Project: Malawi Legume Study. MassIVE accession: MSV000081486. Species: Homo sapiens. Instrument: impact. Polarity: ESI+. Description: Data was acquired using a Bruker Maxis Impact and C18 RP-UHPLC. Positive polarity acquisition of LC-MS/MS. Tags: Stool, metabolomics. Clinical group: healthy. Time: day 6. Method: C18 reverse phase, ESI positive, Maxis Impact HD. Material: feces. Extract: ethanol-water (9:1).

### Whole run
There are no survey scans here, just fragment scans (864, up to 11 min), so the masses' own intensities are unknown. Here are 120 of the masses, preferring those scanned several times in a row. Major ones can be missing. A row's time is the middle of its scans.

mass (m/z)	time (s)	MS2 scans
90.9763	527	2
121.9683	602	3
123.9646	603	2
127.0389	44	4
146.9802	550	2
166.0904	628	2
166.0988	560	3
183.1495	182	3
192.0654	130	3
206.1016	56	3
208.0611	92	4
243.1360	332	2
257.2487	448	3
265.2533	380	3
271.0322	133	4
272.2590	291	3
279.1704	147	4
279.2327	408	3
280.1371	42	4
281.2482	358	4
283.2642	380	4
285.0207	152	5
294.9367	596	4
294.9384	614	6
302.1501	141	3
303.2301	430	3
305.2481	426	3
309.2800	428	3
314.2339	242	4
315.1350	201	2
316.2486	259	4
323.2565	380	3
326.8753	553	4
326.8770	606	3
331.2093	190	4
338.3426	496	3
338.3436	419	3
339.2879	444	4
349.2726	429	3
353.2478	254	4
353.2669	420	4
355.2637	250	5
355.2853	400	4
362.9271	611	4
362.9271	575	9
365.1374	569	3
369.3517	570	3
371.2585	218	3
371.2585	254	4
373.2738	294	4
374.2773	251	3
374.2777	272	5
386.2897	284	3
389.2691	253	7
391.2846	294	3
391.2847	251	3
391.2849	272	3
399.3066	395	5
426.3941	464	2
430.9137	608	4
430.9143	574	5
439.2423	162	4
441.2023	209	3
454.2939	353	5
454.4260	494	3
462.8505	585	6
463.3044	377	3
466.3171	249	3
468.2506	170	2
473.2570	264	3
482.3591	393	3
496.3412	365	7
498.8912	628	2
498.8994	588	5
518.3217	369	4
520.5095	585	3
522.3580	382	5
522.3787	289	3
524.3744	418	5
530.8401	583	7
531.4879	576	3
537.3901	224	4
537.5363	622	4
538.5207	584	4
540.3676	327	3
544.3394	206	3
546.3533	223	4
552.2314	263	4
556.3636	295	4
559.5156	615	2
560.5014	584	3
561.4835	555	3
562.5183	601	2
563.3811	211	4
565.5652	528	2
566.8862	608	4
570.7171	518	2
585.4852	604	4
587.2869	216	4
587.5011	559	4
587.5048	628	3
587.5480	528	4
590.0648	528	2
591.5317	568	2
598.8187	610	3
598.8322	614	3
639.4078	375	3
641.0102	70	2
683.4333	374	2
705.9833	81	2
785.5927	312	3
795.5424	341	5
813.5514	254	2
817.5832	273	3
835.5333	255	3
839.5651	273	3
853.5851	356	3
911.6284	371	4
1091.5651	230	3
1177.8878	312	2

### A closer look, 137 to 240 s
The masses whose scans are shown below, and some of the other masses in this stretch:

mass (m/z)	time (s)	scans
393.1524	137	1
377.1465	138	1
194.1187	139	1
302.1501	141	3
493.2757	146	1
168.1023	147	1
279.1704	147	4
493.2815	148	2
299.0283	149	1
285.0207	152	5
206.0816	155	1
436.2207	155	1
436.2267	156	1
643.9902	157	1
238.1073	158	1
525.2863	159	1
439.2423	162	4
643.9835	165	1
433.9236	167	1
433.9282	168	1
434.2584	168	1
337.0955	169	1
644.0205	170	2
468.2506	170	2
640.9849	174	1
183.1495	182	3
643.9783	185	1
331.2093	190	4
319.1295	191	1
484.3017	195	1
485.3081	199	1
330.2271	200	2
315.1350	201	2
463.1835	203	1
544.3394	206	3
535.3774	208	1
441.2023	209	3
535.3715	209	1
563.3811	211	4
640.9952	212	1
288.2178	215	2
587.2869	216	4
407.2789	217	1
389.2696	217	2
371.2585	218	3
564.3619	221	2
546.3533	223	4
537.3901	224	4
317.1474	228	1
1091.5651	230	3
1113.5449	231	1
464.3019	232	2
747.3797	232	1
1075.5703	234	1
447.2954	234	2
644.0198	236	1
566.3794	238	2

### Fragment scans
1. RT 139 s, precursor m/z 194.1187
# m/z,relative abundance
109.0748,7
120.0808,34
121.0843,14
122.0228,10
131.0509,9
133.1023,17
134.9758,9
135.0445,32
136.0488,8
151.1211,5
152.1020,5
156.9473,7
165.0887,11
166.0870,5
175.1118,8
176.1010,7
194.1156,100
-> Neutral losses: C2H4 to 166.0870, C3H9N to 135.0445. Low-mass fragments fit 133.1023 C10H13+, 120.0808 C8H10N+. Possible markers: 120.0808 (phenylalanine immonium). Candidate ion formulas, none certain: C11H16NO2+ 0.33. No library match.

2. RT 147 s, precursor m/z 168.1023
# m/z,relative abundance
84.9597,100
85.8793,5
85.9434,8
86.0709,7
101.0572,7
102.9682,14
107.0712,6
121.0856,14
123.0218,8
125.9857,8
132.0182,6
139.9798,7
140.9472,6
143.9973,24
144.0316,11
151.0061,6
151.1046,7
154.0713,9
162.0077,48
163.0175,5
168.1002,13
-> Ion formula probably C9H14NO2+. Another ion of the same compound would help confirm this. Much of the strong signal is not assigned to this ion.

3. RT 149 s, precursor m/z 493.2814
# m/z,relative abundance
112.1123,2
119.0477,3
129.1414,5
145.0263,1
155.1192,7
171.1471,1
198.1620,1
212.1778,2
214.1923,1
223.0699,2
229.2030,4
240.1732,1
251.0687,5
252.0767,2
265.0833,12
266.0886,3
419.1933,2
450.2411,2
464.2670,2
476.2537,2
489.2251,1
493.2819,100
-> Tentatively O=C1C2c3cc(ccc3OC2c2ccc(O)cc2)C2CC(O)=NCCCN1CCCCNCCCN2 or a related isomer (C28H36N4O4, [M+H]+). This scan alone may not settle the call.
Ranked candidates for C28H36N4O4 [M+H]+: O=C1C2c3cc(ccc3OC2c2ccc(O)cc2)C2CC(O)=NCCCN1CCCCNCCCN2 (0.38); O=C1CC2NCCCNCCCCN(CCCN1)C(=O)C1c3c(cccc32)OC1c1ccc(O)cc1 (0.11); O=C1CC2NCCCNCCCCN(CCCN1)C(=O)C=Cc1ccc(O)c(c1)Oc1ccc2cc1 (0.05); none of these (0.46)
Peak assignments: 112.1123: C7H14N+; 155.1192: C8H15N2O+; 214.1923: C11H24N3O+; 223.0699: C10H11N2O4+; 229.2030: C11H25N4O+; 240.1732: C17H22N+; 252.0767: C14H10N3O2+; 450.2411: C26H32N3O4+; 476.2537: C28H34N3O4+; 493.2819: C28H37N4O4+ (precursor)

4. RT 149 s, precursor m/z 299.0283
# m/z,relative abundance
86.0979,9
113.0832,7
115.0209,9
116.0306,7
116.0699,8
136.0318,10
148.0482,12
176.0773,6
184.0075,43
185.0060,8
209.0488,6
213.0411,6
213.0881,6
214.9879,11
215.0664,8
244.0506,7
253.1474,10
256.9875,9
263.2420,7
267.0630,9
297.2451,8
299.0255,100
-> Ion formula probably C10H11N4O3S2+. This scan alone may not settle the call.

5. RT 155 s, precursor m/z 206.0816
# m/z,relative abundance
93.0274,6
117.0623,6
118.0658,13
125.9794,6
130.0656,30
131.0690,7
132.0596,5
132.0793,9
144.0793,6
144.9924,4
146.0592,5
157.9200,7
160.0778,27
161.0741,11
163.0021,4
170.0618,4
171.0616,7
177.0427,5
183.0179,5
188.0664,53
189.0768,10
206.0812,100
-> The ion is C11H12NO3+. This scan alone may not settle the call.

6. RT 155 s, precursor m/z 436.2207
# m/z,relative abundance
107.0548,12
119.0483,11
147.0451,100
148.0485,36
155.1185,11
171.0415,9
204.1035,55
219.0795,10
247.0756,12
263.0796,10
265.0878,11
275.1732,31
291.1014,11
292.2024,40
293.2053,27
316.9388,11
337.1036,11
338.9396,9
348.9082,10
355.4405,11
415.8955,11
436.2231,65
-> The ion is C25H30N3O4+. This scan alone may not settle the call.
Peak assignments: 119.0483: C8H7O+; 147.0451: C9H7O2+; 155.1185: C8H15N2O+; 204.1035: C12H14NO2+; 219.0795: C16H11O+; 247.0756: C17H11O2+; 263.0796: C16H11N2O2+; 265.0878: C17H13O3+; 291.1014: C19H15O3+; 436.2231: C25H30N3O4+ (precursor)

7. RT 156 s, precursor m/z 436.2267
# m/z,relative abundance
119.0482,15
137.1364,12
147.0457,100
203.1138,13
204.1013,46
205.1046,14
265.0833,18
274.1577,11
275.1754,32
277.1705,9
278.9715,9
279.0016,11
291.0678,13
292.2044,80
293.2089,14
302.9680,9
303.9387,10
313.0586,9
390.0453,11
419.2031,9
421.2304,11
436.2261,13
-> The ion is C25H30N3O4+. This scan alone may not settle the call.
Peak assignments: 119.0482: C8H7O+; 204.1013: C12H14NO2+; 274.1577: C20H20N+; 275.1754: C16H23N2O2+; 277.1705: C19H21N2+; 436.2261: C25H30N3O4+ (precursor)

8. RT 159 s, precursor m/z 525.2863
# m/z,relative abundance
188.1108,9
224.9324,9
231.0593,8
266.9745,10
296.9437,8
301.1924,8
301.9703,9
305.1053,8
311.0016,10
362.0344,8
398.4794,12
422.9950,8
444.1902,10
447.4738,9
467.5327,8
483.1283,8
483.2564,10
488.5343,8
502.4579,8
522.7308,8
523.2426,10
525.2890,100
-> The ion is C22H46NaO12+. Another ion of the same compound would help confirm this.

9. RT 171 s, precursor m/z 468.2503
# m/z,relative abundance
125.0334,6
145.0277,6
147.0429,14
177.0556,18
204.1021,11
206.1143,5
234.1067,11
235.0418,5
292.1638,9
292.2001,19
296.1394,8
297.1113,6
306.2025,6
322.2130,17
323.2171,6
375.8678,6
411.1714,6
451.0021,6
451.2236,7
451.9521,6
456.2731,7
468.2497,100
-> C26H34N3O5+; most likely C26H33N3O5 as [M+H]+. No structure assigned.
Ranked candidates for C26H33N3O5 [M+H]+: COc1cc(C=CC(=O)N(CCCN)CCCCNC(=O)C=Cc2ccc(O)cc2)ccc1O (0.10); COc1cc(C=CC(=O)NCCCCN(CCCN)C(=O)C=Cc2ccc(O)cc2)ccc1O (0.06); COc1cc(C=CC(=O)NCCCNCCCCNC(=O)C=Cc2ccc(O)cc2)ccc1O (0.05); COc1cc(C=CC(=O)NCCCCNCCCNC(=O)C=Cc2ccc(O)cc2)ccc1O (0.05); COc1cc(C=CC(=O)N(CCCCN)CCCNC(=O)C=Cc2ccc(O)cc2)ccc1O (0.05); none of these (0.69)
Peak assignments: 125.0334: C5H5N2O2+; 145.0277: C9H5O2+; 177.0556: C10H9O3+; 204.1021: C12H14NO2+; 206.1143: C7H16N3O4+; 234.1067: C8H16N3O5+; 292.1638: C15H22N3O3+; 296.1394: C17H18N3O2+; 297.1113: C18H17O4+; 322.2130: C17H28N3O3+; 451.2236: C26H31N2O5+; 468.2497: C26H34N3O5+ (precursor)

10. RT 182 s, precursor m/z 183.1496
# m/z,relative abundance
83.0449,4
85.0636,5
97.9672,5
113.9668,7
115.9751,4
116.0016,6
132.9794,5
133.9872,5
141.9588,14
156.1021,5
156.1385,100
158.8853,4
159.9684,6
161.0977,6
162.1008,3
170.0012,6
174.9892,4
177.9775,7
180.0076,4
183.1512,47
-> C10H19N2O+; most likely C10H18N2O as [M+H]+. No structure assigned. This scan alone may not settle the call.
Peak assignments: 85.0636: C5H9O+; 156.1385: C9H18NO+; 183.1512: C10H19N2O+ (precursor)

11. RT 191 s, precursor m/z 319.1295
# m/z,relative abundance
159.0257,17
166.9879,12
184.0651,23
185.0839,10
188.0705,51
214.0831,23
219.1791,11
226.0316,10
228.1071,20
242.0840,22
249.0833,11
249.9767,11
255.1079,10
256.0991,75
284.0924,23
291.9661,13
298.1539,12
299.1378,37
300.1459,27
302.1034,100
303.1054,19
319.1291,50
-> Ion formula probably C16H19N2O5+.

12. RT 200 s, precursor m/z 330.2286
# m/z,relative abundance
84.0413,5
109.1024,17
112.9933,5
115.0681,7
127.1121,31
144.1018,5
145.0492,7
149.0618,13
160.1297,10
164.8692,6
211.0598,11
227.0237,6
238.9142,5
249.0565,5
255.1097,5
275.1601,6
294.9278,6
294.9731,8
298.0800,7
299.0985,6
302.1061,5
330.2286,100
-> Ion formula probably C17H32NO5+.

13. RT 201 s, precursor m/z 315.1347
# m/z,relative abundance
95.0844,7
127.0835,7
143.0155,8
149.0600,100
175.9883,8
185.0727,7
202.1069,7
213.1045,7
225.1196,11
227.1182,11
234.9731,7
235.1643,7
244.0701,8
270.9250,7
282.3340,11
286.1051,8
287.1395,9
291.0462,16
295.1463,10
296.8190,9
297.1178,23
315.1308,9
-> C17H19N2O4+; most likely C17H18N2O4 as [M+H]+. No structure assigned.
Peak assignments: 95.0844: C7H11+; 149.0600: C9H9O2+; 227.1182: C14H15N2O+; 287.1395: C16H19N2O3+; 315.1308: C17H19N2O4+ (precursor)

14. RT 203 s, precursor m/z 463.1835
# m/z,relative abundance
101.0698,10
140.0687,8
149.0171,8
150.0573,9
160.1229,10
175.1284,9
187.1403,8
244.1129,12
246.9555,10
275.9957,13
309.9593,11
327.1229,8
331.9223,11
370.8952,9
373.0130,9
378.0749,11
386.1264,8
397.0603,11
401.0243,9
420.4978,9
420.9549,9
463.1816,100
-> Ion formula probably C24H28N2NaO6+. This scan alone may not settle the call.

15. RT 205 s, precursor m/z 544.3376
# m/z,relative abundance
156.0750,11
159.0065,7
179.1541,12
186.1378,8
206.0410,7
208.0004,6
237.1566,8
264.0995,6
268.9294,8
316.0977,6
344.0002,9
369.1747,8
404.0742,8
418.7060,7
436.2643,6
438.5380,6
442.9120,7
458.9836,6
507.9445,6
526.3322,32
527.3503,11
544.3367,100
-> Ion formula probably C30H46N3O6+. This scan alone may not settle the call.

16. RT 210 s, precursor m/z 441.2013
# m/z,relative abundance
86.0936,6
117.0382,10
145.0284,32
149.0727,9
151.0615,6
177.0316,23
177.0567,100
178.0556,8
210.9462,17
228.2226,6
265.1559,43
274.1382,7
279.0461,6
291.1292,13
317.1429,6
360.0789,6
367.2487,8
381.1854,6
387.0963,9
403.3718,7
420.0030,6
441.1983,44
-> [M+H]+ of C24H28N2O6; probably Diferuloyl putrescine, COc1cc(C=CC(=O)NCCCCNC(=O)C=Cc2ccc(O)c(OC)c2)ccc1O or a near isomer. Likely class: Cinnamic acids and derivatives.
Ranked candidates for C24H28N2O6 [M+H]+: Diferuloyl putrescine, COc1cc(C=CC(=O)NCCCCNC(=O)C=Cc2ccc(O)c(OC)c2)ccc1O (0.45); COc1ccc(C=CC(=O)NCCCCNC(=O)C=Cc2ccc(OC)c(O)c2)cc1O (0.04); none of these (0.51)
Peak assignments: 145.0284: C9H5O2+; 265.1559: C14H21N2O3+; 441.1983: C24H29N2O6+ (precursor)

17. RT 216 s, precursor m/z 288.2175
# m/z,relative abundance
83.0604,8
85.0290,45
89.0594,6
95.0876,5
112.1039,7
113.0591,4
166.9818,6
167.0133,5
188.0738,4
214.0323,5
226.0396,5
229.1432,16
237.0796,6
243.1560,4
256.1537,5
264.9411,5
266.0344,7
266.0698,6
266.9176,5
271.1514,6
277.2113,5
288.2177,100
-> The ion is C15H30NO4+.

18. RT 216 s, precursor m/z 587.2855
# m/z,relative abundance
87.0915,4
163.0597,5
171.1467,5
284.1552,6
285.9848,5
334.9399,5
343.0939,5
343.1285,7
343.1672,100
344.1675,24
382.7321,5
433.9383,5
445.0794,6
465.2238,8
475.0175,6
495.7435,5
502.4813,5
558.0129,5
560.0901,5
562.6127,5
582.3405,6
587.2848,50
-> Ion formula probably C33H39N4O6+.
Peak assignments: 87.0915: C4H11N2+; 163.0597: C6H11O5+; 343.1285: C18H19N2O5+; 465.2238: C28H33O6+; 587.2848: C33H39N4O6+ (precursor)

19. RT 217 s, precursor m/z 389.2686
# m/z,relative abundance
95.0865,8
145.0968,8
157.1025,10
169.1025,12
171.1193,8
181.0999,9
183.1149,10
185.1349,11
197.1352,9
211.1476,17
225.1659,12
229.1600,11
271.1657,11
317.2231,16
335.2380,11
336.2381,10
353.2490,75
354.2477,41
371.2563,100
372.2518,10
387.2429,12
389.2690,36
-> The ion is C24H37O4+. Likely class: Steroids and steroid derivatives. This scan alone may not settle the call.
Ranked candidates: 3,12-Diketocholanic acid, CC(CCC(=O)O)C1CCC2C3CCC4CC(=O)CCC4(C)C3CC(=O)C12C as [M+H]+ (0.24); 7alpha-hydroxy-3-oxochol-4-en-24-oate, CC(CCC(=O)O)C1CCC2C3C(O)CC4=CC(=O)CCC4(C)C3CCC12C as [M+H]+ (0.03); 3beta,7alpha,12alpha-Trihydroxychol-5-en-24-oic Acid, CC(CCC(=O)O)C1CCC2C3C(O)C=C4CC(O)CCC4(C)C3CC(O)C12C as [M+H-H2O]+ (0.03); none of these (0.70)
Peak assignments: 95.0865: C7H11+; 157.1025: C12H13+; 169.1025: C13H13+; 181.0999: C14H13+; 211.1476: C16H19+; 229.1600: C16H21O+; 335.2380: C24H31O+; 353.2490: C24H33O2+; 371.2563: C24H35O3+; 389.2690: C24H37O4+ (precursor)

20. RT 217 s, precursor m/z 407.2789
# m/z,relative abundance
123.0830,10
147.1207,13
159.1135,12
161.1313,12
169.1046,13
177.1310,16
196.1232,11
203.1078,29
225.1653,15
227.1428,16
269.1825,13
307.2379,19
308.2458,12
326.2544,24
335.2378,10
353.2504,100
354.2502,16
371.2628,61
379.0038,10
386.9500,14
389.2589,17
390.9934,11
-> The ion is C24H39O5+.

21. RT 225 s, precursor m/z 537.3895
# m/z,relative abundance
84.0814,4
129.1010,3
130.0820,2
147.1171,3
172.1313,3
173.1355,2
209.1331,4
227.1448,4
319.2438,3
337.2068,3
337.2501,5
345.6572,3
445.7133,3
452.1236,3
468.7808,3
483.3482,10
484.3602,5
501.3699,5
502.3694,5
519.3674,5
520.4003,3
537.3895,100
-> The ion is C30H53N2O6+. This scan alone may not settle the call.

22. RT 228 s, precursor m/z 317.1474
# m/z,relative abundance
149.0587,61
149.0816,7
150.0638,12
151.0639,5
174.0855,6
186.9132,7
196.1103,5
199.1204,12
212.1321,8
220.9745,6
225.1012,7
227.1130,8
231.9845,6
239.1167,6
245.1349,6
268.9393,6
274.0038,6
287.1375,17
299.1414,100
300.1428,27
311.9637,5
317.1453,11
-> C17H21N2O4+; most likely C17H20N2O4 as [M+H]+. No structure assigned. This scan alone may not settle the call.
Peak assignments: 149.0587: C9H9O2+; 149.0816: C6H13O4+; 225.1012: C14H13N2O+; 239.1167: C15H15N2O+; 287.1375: C16H19N2O3+; 299.1414: C17H19N2O3+

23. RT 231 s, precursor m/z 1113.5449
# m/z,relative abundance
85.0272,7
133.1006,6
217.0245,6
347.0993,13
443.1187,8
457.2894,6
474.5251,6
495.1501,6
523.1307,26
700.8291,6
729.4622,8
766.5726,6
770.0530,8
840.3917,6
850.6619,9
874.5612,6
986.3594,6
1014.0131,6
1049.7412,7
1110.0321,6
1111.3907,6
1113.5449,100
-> C53H86NaO23+; most likely C53H86O23 as [M+Na]+. No structure assigned.

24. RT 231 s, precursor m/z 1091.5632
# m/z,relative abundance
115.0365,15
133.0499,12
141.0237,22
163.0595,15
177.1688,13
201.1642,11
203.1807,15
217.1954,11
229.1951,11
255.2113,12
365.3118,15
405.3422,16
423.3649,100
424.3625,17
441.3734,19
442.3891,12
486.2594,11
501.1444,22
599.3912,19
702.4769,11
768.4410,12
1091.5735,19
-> Elutes with scan 23, and the two masses fit one molecule, C53H86O23, as [M+Na]+ there and [M+H]+ here. Tentatively CC1(C)CC2C3=CCC4C5(C)CCC(OC6OC(C(=O)O)C(O)C(O)C6OC6OC(CO)C(O)C(O)C6OC6OC(CO)C(O)C(O)C6O)C(C)(CO)C5CCC4(C)C3(C)CCC2(C)CC1OC1OCC(O)C(O)C1O or a related isomer (C53H86O23, [M+H]+). Likely class: Prenol lipids.
Ranked candidates for C53H86O23 [M+H]+: CC1(C)CC2C3=CCC4C5(C)CCC(OC6OC(C(=O)O)C(O)C(O)C6OC6OC(CO)C(O)C(O)C6OC6OC(CO)C(O)C(O)C6O)C(C)(CO)C5CCC4(C)C3(C)CCC2(C)CC1OC1OCC(O)C(O)C1O (0.15); CC1(C)CCC2(CO)C(O)CC3(C)C(=CCC4C5(C)CCC(OC6OC(C(=O)O)C(O)C(OC7OCC(O)C(O)C7OC7OC(CO)C(O)C(O)C7O)C6OC6OC(CO)C(O)C(O)C6O)C(C)(C)C5CCC43C)C2C1 (0.10); Kudzusaponin SA3, CC1OC(OC2C(OC3C(OC4CCC5(C)C(CCC6(C)C5CC=C5C7CC(C)(C)C(O)C(OC8OCC(O)C(O)C8O)C7(C)CCC56C)C4(C)CO)OC(C(=O)O)C(O)C3O)OC(CO)C(O)C2O)C(O)C(O)C1O (0.07); CC1OC(OC2C(OC3C(OC4CCC5(C)C(CCC6(C)C5CC=C5C7CC(C)(COC8OC(CO)C(O)C(O)C8O)CC(O)C7(C)CCC56C)C4(C)CO)OC(C(=O)O)C(O)C3O)OCC(O)C2O)C(O)C(O)C1O (0.04); CC1(C)CCC2(C(=O)OC3OC(COC4OC(CO)C(O)C(O)C4O)C(O)C(O)C3O)CCC3(C)C(=CCC4C5(C)CCC(OC6OCC(O)C(O)C6OC6OC(CO)C(O)C(O)C6O)C(C)(CO)C5CCC43C)C2C1 (0.03); none of these (0.61)
Peak assignments: 133.0499: C5H9O4+; 163.0595: C6H11O5+; 201.1642: C15H21+; 203.1807: C15H23+; 217.1954: C16H25+; 229.1951: C17H25+; 255.2113: C19H27+; 423.3649: C30H47O+; 441.3734: C30H49O2+; 501.1444: C18H29O16+; 1091.5735: C53H87O23+ (precursor)

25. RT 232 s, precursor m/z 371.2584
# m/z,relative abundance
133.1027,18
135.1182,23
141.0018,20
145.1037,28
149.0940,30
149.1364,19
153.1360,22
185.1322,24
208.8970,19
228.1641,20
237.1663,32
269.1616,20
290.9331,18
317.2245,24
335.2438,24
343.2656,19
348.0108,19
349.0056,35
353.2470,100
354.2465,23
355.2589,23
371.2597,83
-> The ion is C24H35O3+. Much of the strong signal is not assigned to this ion.

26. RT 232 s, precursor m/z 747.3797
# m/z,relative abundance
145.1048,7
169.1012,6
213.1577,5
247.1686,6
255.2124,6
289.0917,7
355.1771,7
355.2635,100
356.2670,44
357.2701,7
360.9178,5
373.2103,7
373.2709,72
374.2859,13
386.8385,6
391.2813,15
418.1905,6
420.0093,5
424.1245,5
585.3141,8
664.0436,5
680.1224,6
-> C36H59O16+; most likely C36H58O16 as [M+H]+. No structure assigned. Likely class: Steroids and steroid derivatives.
Peak assignments: 169.1012: C13H13+; 247.1686: C16H23O2+; 255.2124: C19H27+; 289.0917: C12H17O8+; 355.1771: C18H27O7+; 355.2635: C24H35O2+; 373.2709: C24H37O3+; 391.2813: C24H39O4+; 585.3141: C26H49O14+

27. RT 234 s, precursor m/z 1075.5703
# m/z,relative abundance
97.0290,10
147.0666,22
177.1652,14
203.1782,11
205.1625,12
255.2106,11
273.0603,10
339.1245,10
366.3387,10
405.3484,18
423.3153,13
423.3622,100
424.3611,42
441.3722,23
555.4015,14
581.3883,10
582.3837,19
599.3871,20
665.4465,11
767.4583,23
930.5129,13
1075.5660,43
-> [M+H]+ of C53H86O22; probably CC1OC(OC2CC(C)(C)CC3C4=CCC5C6(C)CCC(OC7OC(C(=O)O)C(O)C(O)C7OC7OC(CO)C(O)C(O)C7OC7OCC(O)C(O)C7O)C(C)(CO)C6CCC5(C)C4(C)CCC23C)C(O)C(O)C1O or a near isomer.
Ranked candidates for C53H86O22 [M+H]+: CC1OC(OC2CC(C)(C)CC3C4=CCC5C6(C)CCC(OC7OC(C(=O)O)C(O)C(O)C7OC7OC(CO)C(O)C(O)C7OC7OCC(O)C(O)C7O)C(C)(CO)C6CCC5(C)C4(C)CCC23C)C(O)C(O)C1O (0.14); CC1OC(OC2C(OC3C(OC4CCC5(C)C(CCC6(C)C5CC=C5C7CC(C)(C)CC(O)C7(C)CCC56C)C4(C)CO)OC(C(=O)O)C(O)C3O)OC(CO)C(O)C2OC2OCC(O)C(O)C2O)C(O)C(O)C1O (0.08); CC1OC(OC2C(OC3CCC4(C)C(CCC5(C)C4CC=C4C6CC(C)(C)CCC6(C(=O)O)CCC45C)C3(C)CO)OCC(O)C2O)C(O)C(OC2OC(CO)C(O)C(OC3OC(CO)C(O)C(O)C3O)C2O)C1O (0.04); CC1OC(OC2C(O)C(CO)OC(OC3C(CO)OC(OC4CCC5(C)C(CCC6(C)C5CC=C5C7CC(C)(C)CCC7(C(=O)O)CCC56C)C4(C)CO)C(O)C3O)C2O)C(OC2OCC(O)C(O)C2O)C(O)C1O (0.04); Kudinoside G, CC1OC(OC2C(OC3CCC4(C)C(CCC5(C)C4CC=C4C6C(C(=O)OC7OC(CO)C(O)C(O)C7O)(CCC(C)C6(C)O)CCC45C)C3(C)C)OCC(O)C2OC2OC(CO)C(O)C(O)C2O)C(O)C(O)C1O (0.04); none of these (0.66)
Peak assignments: 97.0290: C5H5O2+; 177.1652: C13H21+; 203.1782: C15H23+; 255.2106: C19H27+; 273.0603: C11H13O8+; 339.1245: C20H19O5+; 423.3622: C30H47O+; 441.3722: C30H49O2+; 1075.5660: C53H87O22+ (precursor)

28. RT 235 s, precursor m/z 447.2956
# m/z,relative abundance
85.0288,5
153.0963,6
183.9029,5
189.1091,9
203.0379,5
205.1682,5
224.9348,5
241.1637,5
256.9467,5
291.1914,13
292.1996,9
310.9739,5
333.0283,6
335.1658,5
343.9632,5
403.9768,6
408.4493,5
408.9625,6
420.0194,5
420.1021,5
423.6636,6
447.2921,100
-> Ion formula probably C21H44NaO8+. Another ion of the same compound would help confirm this.

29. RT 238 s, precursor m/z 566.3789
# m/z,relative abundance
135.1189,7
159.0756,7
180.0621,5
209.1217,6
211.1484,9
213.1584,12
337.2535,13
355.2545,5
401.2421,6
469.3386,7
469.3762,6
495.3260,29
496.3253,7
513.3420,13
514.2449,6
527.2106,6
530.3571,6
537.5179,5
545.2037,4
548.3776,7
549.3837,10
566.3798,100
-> Tentatively Citrulline-CA, CC(CCC(=O)NC(CCCNC(N)=O)C(=O)O)C1CCC2C3C(O)CC4CC(O)CCC4(C)C3CC(O)C12C or a related isomer (C30H51N3O7, [M+H]+). This scan alone may not settle the call.
Peak assignments: 159.0756: C6H11N2O3+; 180.0621: C4H10N3O5+; 211.1484: C16H19+; 213.1584: C11H21N2O2+; 495.3260: C30H43N2O4+; 496.3253: C27H46NO7+; 530.3571: C30H48N3O5+; 566.3798: C30H52N3O7+ (precursor)

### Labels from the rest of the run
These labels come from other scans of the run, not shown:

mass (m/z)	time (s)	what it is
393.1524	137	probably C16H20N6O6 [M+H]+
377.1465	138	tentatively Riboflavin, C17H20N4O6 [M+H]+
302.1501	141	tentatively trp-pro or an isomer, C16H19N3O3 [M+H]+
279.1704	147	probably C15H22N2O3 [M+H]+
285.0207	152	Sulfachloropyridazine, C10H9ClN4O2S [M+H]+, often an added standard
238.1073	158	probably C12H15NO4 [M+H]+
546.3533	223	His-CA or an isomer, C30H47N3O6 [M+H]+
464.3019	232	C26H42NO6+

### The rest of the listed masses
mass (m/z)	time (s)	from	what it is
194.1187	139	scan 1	unknown
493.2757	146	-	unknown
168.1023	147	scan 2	tentatively C9H14NO2+ (the spectrum may be mixed)
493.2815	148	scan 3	tentatively O=C1C2c3cc(ccc3OC2c2ccc(O)cc2)C2CC(O)=NCCCN1CCCCNCCCN2 or an isomer, C28H36N4O4 [M+H]+
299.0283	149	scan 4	tentatively C10H11N4O3S2+
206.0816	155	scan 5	probably C11H12NO3+
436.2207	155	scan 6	probably C25H30N3O4+
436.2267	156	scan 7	probably C25H30N3O4+
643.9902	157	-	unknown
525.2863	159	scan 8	probably C22H46NaO12+
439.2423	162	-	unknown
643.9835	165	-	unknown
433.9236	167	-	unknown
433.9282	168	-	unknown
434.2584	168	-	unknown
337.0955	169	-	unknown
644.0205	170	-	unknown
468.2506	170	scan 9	probably C26H33N3O5 [M+H]+
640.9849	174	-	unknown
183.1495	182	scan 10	probably C10H18N2O [M+H]+
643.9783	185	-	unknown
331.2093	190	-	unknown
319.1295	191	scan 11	tentatively C16H19N2O5+
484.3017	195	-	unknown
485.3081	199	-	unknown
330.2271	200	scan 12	tentatively C17H32NO5+
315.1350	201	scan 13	probably C17H18N2O4 [M+H]+
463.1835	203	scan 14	tentatively C24H28N2NaO6+
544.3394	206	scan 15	tentatively C30H46N3O6+
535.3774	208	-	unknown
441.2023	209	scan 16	likely Diferuloyl putrescine or an isomer, C24H28N2O6 [M+H]+
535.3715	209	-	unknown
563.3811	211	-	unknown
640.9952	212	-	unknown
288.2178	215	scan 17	probably C15H30NO4+
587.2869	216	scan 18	tentatively C33H39N4O6+
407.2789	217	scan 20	probably C24H39O5+
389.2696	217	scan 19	probably C24H37O4+
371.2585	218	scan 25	probably C24H35O3+ (the spectrum may be mixed)
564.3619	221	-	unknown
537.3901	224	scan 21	probably C30H53N2O6+
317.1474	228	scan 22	probably C17H20N2O4 [M+H]+
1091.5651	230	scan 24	tentatively CC1(C)CC2C3=CCC4C5(C)CCC(OC6OC(C(=O)O)C(O)C(O)C6OC6OC(CO)C(O)C(O)C6OC6OC(CO)C(O)C(O)C6O)C(C)(CO)C5CCC4(C)C3(C)CCC2(C)CC1OC1OCC(O)C(O)C1O or an isomer, C53H86O23 [M+H]+
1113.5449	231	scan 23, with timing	probably [M+Na]+ of the molecule that gives 1091.5651 (C53H86O23)
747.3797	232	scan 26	probably C36H58O16 [M+H]+
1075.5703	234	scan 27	likely CC1OC(OC2CC(C)(C)CC3C4=CCC5C6(C)CCC(OC7OC(C(=O)O)C(O)C(O)C7OC7OC(CO)C(O)C(O)C7OC7OCC(O)C(O)C7O)C(C)(CO)C6CCC5(C)C4(C)CCC23C)C(O)C(O)C1O or an isomer, C53H86O22 [M+H]+
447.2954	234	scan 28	tentatively C21H44NaO8+
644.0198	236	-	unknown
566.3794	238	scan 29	tentatively Citrulline-CA or an isomer, C30H51N3O7 [M+H]+

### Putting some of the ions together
- At 230 s, 2 masses probably come from one molecule, tentatively CC1(C)CC2C3=CCC4C5(C)CCC(OC6OC(C(=O)O)C(O)C(O)C6OC6OC(CO)C(O)C(O)C6OC6OC(CO)C(O)C(O)C6O)C(C)(CO)C5CCC4(C)C3(C)CCC2(C)CC1OC1OCC(O)C(O)C1O or an isomer (C53H86O23): 1091.5651 [M+H]+ and 1113.5449 [M+Na]+.